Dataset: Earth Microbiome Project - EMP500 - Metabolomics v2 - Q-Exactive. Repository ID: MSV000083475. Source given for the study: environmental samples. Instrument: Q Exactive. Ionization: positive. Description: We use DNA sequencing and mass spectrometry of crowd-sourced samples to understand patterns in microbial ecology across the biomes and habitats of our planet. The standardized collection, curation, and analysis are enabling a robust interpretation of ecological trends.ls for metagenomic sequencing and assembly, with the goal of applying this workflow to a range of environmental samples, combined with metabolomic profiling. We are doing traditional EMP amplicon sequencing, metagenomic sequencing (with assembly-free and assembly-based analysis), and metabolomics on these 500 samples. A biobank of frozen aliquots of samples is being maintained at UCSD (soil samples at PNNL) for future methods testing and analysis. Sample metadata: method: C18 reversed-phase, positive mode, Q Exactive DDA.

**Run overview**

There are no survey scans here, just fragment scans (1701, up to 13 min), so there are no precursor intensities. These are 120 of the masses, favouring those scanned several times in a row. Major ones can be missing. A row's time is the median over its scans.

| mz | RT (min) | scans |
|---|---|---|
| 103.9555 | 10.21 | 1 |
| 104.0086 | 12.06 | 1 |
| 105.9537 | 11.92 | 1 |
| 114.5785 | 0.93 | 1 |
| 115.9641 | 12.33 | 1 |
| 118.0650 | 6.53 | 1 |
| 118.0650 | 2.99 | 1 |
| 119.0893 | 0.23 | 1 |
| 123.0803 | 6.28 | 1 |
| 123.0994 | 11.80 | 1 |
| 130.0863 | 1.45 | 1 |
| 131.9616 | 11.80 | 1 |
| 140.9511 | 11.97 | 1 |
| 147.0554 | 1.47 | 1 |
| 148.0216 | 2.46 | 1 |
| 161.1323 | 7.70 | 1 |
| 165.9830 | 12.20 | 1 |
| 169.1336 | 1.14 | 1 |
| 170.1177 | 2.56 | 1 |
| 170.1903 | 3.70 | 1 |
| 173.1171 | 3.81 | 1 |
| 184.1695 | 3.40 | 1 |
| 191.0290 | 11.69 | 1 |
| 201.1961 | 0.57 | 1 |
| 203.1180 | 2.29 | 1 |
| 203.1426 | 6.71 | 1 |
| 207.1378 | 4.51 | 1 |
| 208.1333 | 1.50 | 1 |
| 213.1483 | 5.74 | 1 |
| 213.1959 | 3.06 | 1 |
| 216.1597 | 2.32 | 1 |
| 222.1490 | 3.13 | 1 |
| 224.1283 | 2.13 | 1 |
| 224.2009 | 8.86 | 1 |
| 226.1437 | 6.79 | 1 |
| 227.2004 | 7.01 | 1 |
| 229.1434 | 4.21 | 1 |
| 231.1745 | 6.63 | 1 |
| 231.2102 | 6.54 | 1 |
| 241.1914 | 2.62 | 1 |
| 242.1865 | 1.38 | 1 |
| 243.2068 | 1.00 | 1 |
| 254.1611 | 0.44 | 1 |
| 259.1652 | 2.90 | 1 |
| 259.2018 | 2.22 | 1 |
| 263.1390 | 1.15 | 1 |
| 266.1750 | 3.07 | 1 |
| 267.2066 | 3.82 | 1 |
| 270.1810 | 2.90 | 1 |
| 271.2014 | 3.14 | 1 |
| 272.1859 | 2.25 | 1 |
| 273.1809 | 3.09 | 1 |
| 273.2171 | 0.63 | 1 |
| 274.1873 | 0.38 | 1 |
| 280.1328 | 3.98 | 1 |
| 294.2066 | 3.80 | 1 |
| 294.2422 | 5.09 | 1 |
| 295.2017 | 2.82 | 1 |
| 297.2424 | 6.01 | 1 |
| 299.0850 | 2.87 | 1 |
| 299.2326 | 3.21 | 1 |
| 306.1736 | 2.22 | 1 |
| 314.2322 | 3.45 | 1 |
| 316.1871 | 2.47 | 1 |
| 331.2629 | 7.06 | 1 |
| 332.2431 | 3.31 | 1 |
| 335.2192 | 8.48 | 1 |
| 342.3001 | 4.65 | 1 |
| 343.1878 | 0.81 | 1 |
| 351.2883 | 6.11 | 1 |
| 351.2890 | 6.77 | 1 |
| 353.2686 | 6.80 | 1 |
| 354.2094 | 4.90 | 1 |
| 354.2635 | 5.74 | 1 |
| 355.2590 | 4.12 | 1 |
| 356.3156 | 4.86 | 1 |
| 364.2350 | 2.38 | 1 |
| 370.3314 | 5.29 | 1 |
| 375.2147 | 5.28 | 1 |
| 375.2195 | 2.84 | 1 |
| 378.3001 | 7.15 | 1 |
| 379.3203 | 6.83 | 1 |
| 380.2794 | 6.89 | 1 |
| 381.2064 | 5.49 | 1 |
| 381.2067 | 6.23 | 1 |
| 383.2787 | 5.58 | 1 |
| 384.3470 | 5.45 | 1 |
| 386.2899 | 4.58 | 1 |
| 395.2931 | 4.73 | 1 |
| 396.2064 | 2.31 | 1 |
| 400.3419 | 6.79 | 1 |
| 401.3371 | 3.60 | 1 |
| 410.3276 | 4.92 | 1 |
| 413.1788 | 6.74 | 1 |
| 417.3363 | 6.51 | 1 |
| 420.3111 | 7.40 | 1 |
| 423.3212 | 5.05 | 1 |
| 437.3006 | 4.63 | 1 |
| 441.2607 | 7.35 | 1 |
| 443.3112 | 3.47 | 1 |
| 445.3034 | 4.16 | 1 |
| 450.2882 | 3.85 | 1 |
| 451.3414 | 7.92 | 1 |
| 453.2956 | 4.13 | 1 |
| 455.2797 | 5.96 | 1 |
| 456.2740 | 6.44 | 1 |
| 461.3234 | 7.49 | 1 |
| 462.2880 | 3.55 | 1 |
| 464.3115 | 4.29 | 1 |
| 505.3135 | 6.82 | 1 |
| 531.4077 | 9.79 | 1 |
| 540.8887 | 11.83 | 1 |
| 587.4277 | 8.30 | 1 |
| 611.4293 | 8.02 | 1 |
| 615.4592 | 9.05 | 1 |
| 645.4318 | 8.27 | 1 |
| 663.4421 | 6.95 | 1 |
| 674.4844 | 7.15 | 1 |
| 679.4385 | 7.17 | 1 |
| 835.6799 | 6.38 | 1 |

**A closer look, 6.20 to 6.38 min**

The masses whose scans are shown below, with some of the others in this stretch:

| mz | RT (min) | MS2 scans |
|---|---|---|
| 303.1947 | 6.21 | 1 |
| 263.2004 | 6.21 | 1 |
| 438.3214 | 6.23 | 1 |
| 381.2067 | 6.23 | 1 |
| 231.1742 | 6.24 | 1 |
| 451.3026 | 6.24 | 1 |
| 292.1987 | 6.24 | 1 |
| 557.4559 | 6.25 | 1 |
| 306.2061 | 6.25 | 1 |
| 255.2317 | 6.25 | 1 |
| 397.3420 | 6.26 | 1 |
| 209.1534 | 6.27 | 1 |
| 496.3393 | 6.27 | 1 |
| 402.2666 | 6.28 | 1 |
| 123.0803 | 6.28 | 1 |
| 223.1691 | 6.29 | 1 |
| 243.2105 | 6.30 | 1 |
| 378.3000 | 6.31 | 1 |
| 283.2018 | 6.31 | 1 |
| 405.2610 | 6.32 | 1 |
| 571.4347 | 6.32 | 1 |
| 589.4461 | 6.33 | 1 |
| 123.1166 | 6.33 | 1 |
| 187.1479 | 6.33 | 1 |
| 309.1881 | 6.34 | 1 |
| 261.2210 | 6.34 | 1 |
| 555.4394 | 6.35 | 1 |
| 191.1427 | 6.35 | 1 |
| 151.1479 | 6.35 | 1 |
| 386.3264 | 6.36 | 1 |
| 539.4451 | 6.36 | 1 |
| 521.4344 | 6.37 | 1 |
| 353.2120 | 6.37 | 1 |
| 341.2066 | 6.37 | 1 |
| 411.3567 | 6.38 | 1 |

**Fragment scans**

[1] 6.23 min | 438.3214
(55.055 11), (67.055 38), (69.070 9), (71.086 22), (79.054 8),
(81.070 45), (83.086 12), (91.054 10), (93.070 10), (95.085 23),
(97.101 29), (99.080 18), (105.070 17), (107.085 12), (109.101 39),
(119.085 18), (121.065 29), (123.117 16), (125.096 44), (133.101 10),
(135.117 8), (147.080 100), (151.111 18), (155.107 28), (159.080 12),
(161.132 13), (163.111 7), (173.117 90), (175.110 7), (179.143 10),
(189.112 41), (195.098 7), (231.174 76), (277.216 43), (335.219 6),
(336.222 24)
Ion formula probably C25H44NO5+.
Peak assignments:
  277.216 C18H29O2+ loss of C7H15NO3
  231.174 C16H23O+
  189.112 C9H17O4+
  179.143 C12H19O+
  173.117 C9H17O3+
  163.111 C11H15O+
  161.132 C12H17+
  159.080 C11H11O+
  155.107 C9H15O2+
  151.111 C10H15O+
  147.080 C10H11O+
  135.117 C10H15+
  133.101 C10H13+
  125.096 C8H13O+
  123.117 C9H15+
  121.065 C8H9O+
  119.085 C9H11+
  109.101 C8H13+
  107.085 C8H11+
  105.070 C8H9+
  99.080 C6H11O+
  97.101 C7H13+
  95.085 C7H11+
  93.070 C7H9+
  91.054 C7H7+
  83.086 C6H11+
  81.070 C6H9+
  79.054 C6H7+
  71.086 C5H11+
  69.070 C5H9+
  67.055 C5H7+
  55.055 C4H7+

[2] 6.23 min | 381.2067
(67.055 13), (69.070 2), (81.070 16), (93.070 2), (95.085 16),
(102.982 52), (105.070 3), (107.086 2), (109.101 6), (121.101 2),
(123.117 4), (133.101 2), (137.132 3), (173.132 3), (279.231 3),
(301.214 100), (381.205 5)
Ion formula probably C19H34NaO4S+. Another ion of the same compound would help confirm this.
Peak assignments:
  381.205 C19H34NaO4S+ precursor
  301.214 C18H30NaO2+ loss of CH4O2S
  109.101 C8H13+
  102.982 CH4NaO2S+
  95.085 C7H11+
  81.070 C6H9+
  67.055 C5H7+

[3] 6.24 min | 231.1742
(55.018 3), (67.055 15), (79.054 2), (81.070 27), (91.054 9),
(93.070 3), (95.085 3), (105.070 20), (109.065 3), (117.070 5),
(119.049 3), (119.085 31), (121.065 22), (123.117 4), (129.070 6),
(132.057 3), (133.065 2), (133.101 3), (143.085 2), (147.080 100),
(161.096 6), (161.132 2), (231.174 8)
The ion is C16H23O+.
Peak assignments:
  231.174 C16H23O+ precursor
  161.096 C11H13O+ loss of C5H10
  147.080 C10H11O+ loss of C6H12
  129.070 C10H9+ loss of C6H14O
  123.117 C9H15+ loss of C7H8O
  121.065 C8H9O+ loss of C8H14
  119.085 C9H11+ loss of C7H12O
  117.070 C9H9+ loss of C7H14O
  105.070 C8H9+ loss of C8H14O
  91.054 C7H7+ loss of C9H16O
  81.070 C6H9+ loss of C10H14O
  67.055 C5H7+ loss of C11H16O

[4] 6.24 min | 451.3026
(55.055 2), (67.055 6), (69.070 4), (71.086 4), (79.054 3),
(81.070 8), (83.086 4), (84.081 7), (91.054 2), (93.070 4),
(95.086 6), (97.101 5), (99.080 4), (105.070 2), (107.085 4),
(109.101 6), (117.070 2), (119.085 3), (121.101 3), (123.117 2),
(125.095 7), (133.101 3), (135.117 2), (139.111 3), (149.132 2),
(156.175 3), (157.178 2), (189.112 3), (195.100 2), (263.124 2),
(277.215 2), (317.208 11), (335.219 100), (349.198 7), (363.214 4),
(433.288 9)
By mass alone: 109.101 C8H13+, 97.101 C7H13+, 95.086 C7H11+, 84.081 C5H10N+, 81.070 C6H9+, 67.055 C5H7+.

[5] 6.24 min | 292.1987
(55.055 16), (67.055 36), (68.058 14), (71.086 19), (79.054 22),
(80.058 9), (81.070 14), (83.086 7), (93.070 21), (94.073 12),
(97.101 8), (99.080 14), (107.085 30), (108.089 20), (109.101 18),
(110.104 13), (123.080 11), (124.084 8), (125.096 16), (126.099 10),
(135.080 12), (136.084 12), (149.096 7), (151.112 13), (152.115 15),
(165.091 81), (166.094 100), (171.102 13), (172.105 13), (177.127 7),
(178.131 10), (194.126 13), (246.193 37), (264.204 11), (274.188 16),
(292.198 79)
The ion is C18H27O3+. What was isolated is the M+1 isotope of that ion.

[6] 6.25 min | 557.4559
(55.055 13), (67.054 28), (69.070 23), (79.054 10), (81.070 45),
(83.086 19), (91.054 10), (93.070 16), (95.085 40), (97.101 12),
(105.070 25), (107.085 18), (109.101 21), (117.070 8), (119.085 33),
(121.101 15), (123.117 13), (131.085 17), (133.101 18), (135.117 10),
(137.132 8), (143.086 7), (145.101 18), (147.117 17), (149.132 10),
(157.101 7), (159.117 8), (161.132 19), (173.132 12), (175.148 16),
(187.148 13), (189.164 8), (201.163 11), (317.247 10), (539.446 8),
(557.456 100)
The ion is C36H61O4+.
Peak assignments:
  557.456 C36H61O4+ precursor
  539.446 C36H59O3+ loss of H2O
  317.247 C21H33O2+
  201.163 C15H21+
  189.164 C14H21+
  187.148 C14H19+
  175.148 C13H19+
  173.132 C13H17+
  161.132 C12H17+
  159.117 C12H15+
  157.101 C12H13+
  149.132 C11H17+
  147.117 C11H15+
  145.101 C11H13+
  143.086 C11H11+
  137.132 C10H17+
  135.117 C10H15+
  133.101 C10H13+
  131.085 C10H11+
  123.117 C9H15+
  119.085 C9H11+
  117.070 C9H9+
  109.101 C8H13+
  107.085 C8H11+
  105.070 C8H9+
  97.101 C7H13+
  95.085 C7H11+
  93.070 C7H9+
  91.054 C7H7+
  83.086 C6H11+
  81.070 C6H9+
  79.054 C6H7+
  69.070 C5H9+
  67.054 C5H7+
  55.055 C4H7+

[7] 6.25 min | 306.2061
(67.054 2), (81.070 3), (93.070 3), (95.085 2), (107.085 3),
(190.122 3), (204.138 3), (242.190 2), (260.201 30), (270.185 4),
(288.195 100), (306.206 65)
The ion is C18H28NO3+.
Peak assignments:
  306.206 C18H28NO3+ precursor
  288.195 C18H26NO2+ loss of H2O
  270.185 C18H24NO+ loss of 2 H2O
  260.201 C17H26NO+ loss of CH2O2

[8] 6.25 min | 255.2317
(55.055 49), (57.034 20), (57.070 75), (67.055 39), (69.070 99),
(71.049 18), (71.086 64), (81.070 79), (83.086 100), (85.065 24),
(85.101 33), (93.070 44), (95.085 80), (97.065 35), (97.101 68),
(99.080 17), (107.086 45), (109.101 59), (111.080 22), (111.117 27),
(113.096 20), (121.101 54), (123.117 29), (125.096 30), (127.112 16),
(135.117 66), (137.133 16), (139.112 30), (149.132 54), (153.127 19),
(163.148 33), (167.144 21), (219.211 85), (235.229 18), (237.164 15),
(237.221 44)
The ion is C16H31O2+. Class: Fatty Acyls.
Peak assignments:
  237.221 C16H29O+ loss of H2O
  219.211 C16H27+ loss of 2 H2O
  167.144 C11H19O+ loss of C5H12O
  153.127 C10H17O+ loss of C6H14O
  139.112 C9H15O+ loss of C7H16O
  137.133 C10H17+ loss of C6H14O2
  135.117 C10H15+
  127.112 C8H15O+ loss of C8H16O
  125.096 C8H13O+ loss of C8H18O
  123.117 C9H15+ loss of C7H16O2
  113.096 C7H13O+ loss of C9H18O
  111.117 C8H15+ loss of C8H16O2
  111.080 C7H11O+ loss of C9H20O
  109.101 C8H13+ loss of C8H18O2
  107.086 C8H11+
  99.080 C6H11O+ loss of C10H20O
  97.101 C7H13+ loss of C9H18O2
  97.065 C6H9O+ loss of C10H22O
  95.085 C7H11+ loss of C9H20O2
  93.070 C7H9+
  85.101 C6H13+ loss of C10H18O2
  85.065 C5H9O+ loss of C11H22O
  83.086 C6H11+ loss of C10H20O2
  81.070 C6H9+ loss of C10H22O2
  71.086 C5H11+ loss of C11H20O2
  71.049 C4H7O+ loss of C12H24O
  69.070 C5H9+ loss of C11H22O2
  67.055 C5H7+ loss of C11H24O2
  57.070 C4H9+ loss of C12H22O2
  57.034 C3H5O+ loss of C13H26O
  55.055 C4H7+

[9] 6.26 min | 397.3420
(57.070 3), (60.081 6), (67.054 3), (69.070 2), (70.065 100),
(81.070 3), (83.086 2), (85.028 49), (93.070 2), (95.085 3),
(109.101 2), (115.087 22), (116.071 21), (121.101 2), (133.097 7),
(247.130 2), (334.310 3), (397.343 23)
Likely formula C23H44N2O3 ([M+H]+, ion C23H45N2O3+).
Peak assignments:
  397.343 C23H45N2O3+ precursor
  133.097 C5H13N2O2+
  116.071 C5H10NO2+
  115.087 C5H11N2O+
  85.028 C4H5O2+
  70.065 C4H8N+
  60.081 C3H10N+

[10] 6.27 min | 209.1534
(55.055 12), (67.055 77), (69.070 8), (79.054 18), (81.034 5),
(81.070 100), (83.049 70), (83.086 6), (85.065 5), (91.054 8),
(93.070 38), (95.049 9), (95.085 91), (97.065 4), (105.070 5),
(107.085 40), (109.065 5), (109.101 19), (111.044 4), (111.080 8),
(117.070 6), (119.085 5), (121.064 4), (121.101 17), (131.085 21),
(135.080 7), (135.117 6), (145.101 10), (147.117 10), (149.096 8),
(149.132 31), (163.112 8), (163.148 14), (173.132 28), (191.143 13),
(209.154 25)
The ion is C13H21O2+.
Peak assignments:
  209.154 C13H21O2+ precursor
  191.143 C13H19O+ loss of H2O
  173.132 C13H17+ loss of 2 H2O
  163.148 C12H19+ loss of CH2O2
  163.112 C11H15O+ loss of C2H6O
  149.132 C11H17+ loss of C2H4O2
  149.096 C10H13O+ loss of C3H8O
  147.117 C11H15+ loss of C2H6O2
  145.101 C11H13+
  135.117 C10H15+ loss of C3H6O2
  135.080 C9H11O+ loss of C4H10O
  131.085 C10H11+
  121.064 C8H9O+ loss of C5H12O
  119.085 C9H11+ loss of C4H10O2
  111.080 C7H11O+ loss of C6H10O
  111.044 C6H7O2+ loss of C7H14
  109.101 C8H13+ loss of C5H8O2
  109.065 C7H9O+ loss of C6H12O
  107.085 C8H11+ loss of C5H10O2
  105.070 C8H9+ loss of C5H12O2
  95.085 C7H11+ loss of C6H10O2
  95.049 C6H7O+ loss of C7H14O
  93.070 C7H9+ loss of C6H12O2
  91.054 C7H7+ loss of C6H14O2
  85.065 C5H9O+ loss of C8H12O
  83.086 C6H11+ loss of C7H10O2
  83.049 C5H7O+ loss of C8H14O
  81.070 C6H9+ loss of C7H12O2
  81.034 C5H5O+ loss of C8H16O
  79.054 C6H7+ loss of C7H14O2
  69.070 C5H9+ loss of C8H12O2
  67.055 C5H7+ loss of C8H14O2
  55.055 C4H7+ loss of C9H14O2

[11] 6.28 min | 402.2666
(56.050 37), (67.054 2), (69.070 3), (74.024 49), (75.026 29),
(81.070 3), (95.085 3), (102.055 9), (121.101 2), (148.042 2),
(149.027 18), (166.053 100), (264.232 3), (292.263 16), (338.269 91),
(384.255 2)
Likely formula C21H39NO4S ([M+H]+, ion C21H40NO4S+). Class: Carboxylic acids and derivatives.
Peak assignments:
  338.269 C20H36NO3+ loss of CH4OS
  292.263 C19H34NO+ loss of C2H6O3S
  166.053 C5H12NO3S+
  149.027 C5H9O3S+
  102.055 C4H8NO2+
  75.026 C3H7S+
  74.024 C2H4NO2+
  56.050 C3H6N+

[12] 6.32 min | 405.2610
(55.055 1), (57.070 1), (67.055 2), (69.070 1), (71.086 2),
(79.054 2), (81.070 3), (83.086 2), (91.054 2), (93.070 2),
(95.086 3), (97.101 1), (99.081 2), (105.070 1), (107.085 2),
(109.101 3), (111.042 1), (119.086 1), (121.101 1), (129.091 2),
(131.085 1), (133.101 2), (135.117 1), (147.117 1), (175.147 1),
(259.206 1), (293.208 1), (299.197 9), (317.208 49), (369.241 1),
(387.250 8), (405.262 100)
Likely formula C22H38O5 ([M+Na]+, ion C22H38NaO5+).
Peak assignments:
  405.262 C22H38NaO5+ precursor
  387.250 C22H36NaO4+ loss of H2O
  317.208 C18H30NaO3+ loss of C4H8O2
  299.197 C18H28NaO2+ loss of C4H10O3
  133.101 C10H13+
  129.091 C7H13O2+
  109.101 C8H13+
  107.085 C8H11+
  95.086 C7H11+
  93.070 C7H9+
  83.086 C6H11+
  81.070 C6H9+
  71.086 C5H11+
  67.055 C5H7+

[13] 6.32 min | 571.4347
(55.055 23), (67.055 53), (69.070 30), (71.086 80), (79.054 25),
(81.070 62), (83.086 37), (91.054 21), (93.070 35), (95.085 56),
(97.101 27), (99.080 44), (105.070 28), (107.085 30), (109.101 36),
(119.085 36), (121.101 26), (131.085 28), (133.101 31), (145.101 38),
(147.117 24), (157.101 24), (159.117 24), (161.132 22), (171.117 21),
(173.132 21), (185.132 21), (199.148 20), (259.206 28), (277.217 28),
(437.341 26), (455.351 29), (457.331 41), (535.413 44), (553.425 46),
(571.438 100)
The ion is C36H59O5+.
Peak assignments:
  571.438 C36H59O5+ precursor
  553.425 C36H57O4+ loss of H2O
  535.413 C36H55O3+ loss of 2 H2O
  457.331 C29H45O4+ loss of C7H14O
  455.351 C30H47O3+ loss of C6H12O2
  437.341 C30H45O2+ loss of C6H14O3
  277.217 C18H29O2+
  259.206 C18H27O+
  199.148 C15H19+
  185.132 C14H17+
  173.132 C13H17+
  171.117 C13H15+
  161.132 C12H17+
  159.117 C12H15+
  157.101 C12H13+
  147.117 C11H15+
  145.101 C11H13+
  133.101 C10H13+
  131.085 C10H11+
  119.085 C9H11+
  109.101 C8H13+
  107.085 C8H11+
  105.070 C8H9+
  99.080 C6H11O+
  97.101 C7H13+
  95.085 C7H11+
  93.070 C7H9+
  91.054 C7H7+
  83.086 C6H11+
  81.070 C6H9+
  79.054 C6H7+
  71.086 C5H11+
  69.070 C5H9+
  67.055 C5H7+
  55.055 C4H7+

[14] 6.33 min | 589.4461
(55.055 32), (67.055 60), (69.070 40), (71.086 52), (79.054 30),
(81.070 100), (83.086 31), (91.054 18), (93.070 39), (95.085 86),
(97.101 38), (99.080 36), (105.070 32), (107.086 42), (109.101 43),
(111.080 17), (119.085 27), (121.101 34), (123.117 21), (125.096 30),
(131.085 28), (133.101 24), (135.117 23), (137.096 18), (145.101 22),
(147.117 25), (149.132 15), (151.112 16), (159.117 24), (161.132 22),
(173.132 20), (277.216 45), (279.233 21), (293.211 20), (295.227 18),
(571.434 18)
The ion is C36H61O6+.
Peak assignments:
  571.434 C36H59O5+ loss of H2O
  295.227 C18H31O3+
  293.211 C18H29O3+
  279.233 C18H31O2+
  277.216 C18H29O2+
  173.132 C13H17+
  161.132 C12H17+
  159.117 C12H15+
  151.112 C10H15O+
  149.132 C11H17+
  147.117 C11H15+
  145.101 C11H13+
  137.096 C9H13O+
  135.117 C10H15+
  133.101 C10H13+
  131.085 C10H11+
  125.096 C8H13O+
  123.117 C9H15+
  119.085 C9H11+
  111.080 C7H11O+
  109.101 C8H13+
  107.086 C8H11+
  105.070 C8H9+
  99.080 C6H11O+
  97.101 C7H13+
  95.085 C7H11+
  93.070 C7H9+
  91.054 C7H7+
  83.086 C6H11+
  81.070 C6H9+
  79.054 C6H7+
  71.086 C5H11+
  69.070 C5H9+
  67.055 C5H7+
  55.055 C4H7+

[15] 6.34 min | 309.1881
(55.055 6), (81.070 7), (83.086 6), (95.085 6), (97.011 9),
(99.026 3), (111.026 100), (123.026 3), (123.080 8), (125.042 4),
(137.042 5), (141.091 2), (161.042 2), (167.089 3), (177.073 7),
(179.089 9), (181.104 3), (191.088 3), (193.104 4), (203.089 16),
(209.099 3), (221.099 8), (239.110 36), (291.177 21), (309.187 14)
Formula only (level 4): ion C18H29O2S+; adduct uncertain.
Peak assignments:
  309.187 C18H29O2S+ precursor
  291.177 C18H27OS+ loss of H2O
  239.110 C13H19O2S+ loss of C5H10
  221.099 C13H17OS+ loss of C5H12O
  193.104 C12H17S+ loss of C6H12O2
  179.089 C11H15S+ loss of C7H14O2
  177.073 C11H13S+ loss of C7H16O2
  137.042 C8H9S+ loss of C10H20O2
  125.042 C7H9S+ loss of C11H20O2
  123.080 C8H11O+ loss of C10H18OS
  111.026 C6H7S+ loss of C12H22O2
  97.011 C5H5S+
  95.085 C7H11+
  83.086 C6H11+
  81.070 C6H9+
  55.055 C4H7+

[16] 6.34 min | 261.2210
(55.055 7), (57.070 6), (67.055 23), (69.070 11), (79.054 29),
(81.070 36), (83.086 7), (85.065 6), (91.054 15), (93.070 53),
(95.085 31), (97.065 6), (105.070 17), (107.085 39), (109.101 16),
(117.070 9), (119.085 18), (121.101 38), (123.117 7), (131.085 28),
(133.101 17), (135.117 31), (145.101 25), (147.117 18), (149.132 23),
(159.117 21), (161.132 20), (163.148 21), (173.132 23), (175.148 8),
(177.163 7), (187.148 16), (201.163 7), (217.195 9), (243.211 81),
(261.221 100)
A weak lead: FA 18:3, C18H30O2, [M+H-H2O]+.
Peak assignments:
  261.221 C18H29O+ precursor
  243.211 C18H27+ loss of H2O
  217.195 C16H25+ loss of C2H4O
  201.163 C15H21+ loss of C3H8O
  187.148 C14H19+ loss of C4H10O
  177.163 C13H21+ loss of C5H8O
  175.148 C13H19+ loss of C5H10O
  173.132 C13H17+ loss of C5H12O
  163.148 C12H19+ loss of C6H10O
  161.132 C12H17+ loss of C6H12O
  159.117 C12H15+ loss of C6H14O
  149.132 C11H17+ loss of C7H12O
  147.117 C11H15+ loss of C7H14O
  145.101 C11H13+ loss of C7H16O
  135.117 C10H15+ loss of C8H14O
  133.101 C10H13+ loss of C8H16O
  131.085 C10H11+ loss of C8H18O
  123.117 C9H15+ loss of C9H14O
  119.085 C9H11+ loss of C9H18O
  117.070 C9H9+ loss of C9H20O
  109.101 C8H13+ loss of C10H16O
  107.085 C8H11+ loss of C10H18O
  105.070 C8H9+ loss of C10H20O
  97.065 C6H9O+ loss of C12H20
  95.085 C7H11+ loss of C11H18O
  93.070 C7H9+ loss of C11H20O
  91.054 C7H7+ loss of C11H22O
  85.065 C5H9O+ loss of C13H20
  83.086 C6H11+ loss of C12H18O
  81.070 C6H9+ loss of C12H20O
  79.054 C6H7+ loss of C12H22O
  69.070 C5H9+ loss of C13H20O
  67.055 C5H7+ loss of C13H22O
  57.070 C4H9+
  55.055 C4H7+

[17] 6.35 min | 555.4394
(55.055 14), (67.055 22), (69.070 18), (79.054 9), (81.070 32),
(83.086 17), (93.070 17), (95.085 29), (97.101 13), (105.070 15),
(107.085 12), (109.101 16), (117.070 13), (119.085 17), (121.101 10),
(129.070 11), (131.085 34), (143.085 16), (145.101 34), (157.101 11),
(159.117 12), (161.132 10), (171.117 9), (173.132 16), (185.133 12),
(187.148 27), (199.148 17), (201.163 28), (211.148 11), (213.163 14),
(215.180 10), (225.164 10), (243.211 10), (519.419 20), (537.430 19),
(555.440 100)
The ion is C36H59O4+.
Peak assignments:
  555.440 C36H59O4+ precursor
  537.430 C36H57O3+ loss of H2O
  519.419 C36H55O2+ loss of 2 H2O
  243.211 C18H27+
  225.164 C17H21+
  215.180 C16H23+
  213.163 C16H21+
  211.148 C16H19+
  201.163 C15H21+
  199.148 C15H19+
  187.148 C14H19+
  185.133 C14H17+
  173.132 C13H17+
  171.117 C13H15+
  161.132 C12H17+
  159.117 C12H15+
  157.101 C12H13+
  145.101 C11H13+
  143.085 C11H11+
  131.085 C10H11+
  129.070 C10H9+
  119.085 C9H11+
  117.070 C9H9+
  109.101 C8H13+
  107.085 C8H11+
  105.070 C8H9+
  97.101 C7H13+
  95.085 C7H11+
  93.070 C7H9+
  83.086 C6H11+
  81.070 C6H9+
  79.054 C6H7+
  69.070 C5H9+
  67.055 C5H7+
  55.055 C4H7+

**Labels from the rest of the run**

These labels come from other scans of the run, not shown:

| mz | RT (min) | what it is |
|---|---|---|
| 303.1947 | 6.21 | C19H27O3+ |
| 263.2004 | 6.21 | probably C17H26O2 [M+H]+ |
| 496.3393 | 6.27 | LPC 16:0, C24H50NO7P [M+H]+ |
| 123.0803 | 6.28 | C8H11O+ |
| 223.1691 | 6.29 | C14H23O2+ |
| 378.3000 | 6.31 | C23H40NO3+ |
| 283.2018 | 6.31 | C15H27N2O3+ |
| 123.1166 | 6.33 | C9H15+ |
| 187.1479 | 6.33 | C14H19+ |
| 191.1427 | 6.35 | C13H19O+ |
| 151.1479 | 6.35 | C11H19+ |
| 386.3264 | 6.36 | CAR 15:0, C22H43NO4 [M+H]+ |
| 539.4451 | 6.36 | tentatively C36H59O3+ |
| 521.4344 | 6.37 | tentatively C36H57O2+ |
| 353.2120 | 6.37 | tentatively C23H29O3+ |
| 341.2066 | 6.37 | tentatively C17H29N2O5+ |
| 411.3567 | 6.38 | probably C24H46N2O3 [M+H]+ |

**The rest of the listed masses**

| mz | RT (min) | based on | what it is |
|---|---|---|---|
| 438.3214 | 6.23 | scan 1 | tentatively C25H44NO5+ |
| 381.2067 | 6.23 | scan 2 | tentatively C19H34NaO4S+ |
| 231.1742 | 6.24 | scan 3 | C16H23O+ |
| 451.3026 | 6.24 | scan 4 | no label |
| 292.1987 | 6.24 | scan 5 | perhaps an isotope peak of C18H27O3+ |
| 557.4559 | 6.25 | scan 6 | C36H61O4+ |
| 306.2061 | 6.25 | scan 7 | C18H28NO3+ |
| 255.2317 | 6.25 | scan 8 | C16H31O2+ |
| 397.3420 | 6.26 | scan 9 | probably C23H44N2O3 [M+H]+ |
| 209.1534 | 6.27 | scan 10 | C13H21O2+ |
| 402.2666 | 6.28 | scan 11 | probably C21H39NO4S [M+H]+ |
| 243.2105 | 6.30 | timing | probably [M+H-2H2O]+ of the molecule that gives 261.2210 (tentatively FA 18:3) |
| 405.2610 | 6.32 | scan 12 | probably C22H38O5 [M+Na]+ |
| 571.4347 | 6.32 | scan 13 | C36H59O5+ |
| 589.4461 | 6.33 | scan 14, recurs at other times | C36H61O6+ (perhaps background, or a peak's tail) |
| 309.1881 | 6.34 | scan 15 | C18H29O2S+ |
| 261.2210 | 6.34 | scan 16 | tentatively FA 18:3, C18H30O2 [M+H-H2O]+ |
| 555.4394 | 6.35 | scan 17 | C36H59O4+ |

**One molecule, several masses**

- At 6.34 min, 2 masses probably come from one molecule, tentatively FA 18:3 (C18H30O2): 261.2210 [M+H-H2O]+ and 243.2105 [M+H-2H2O]+.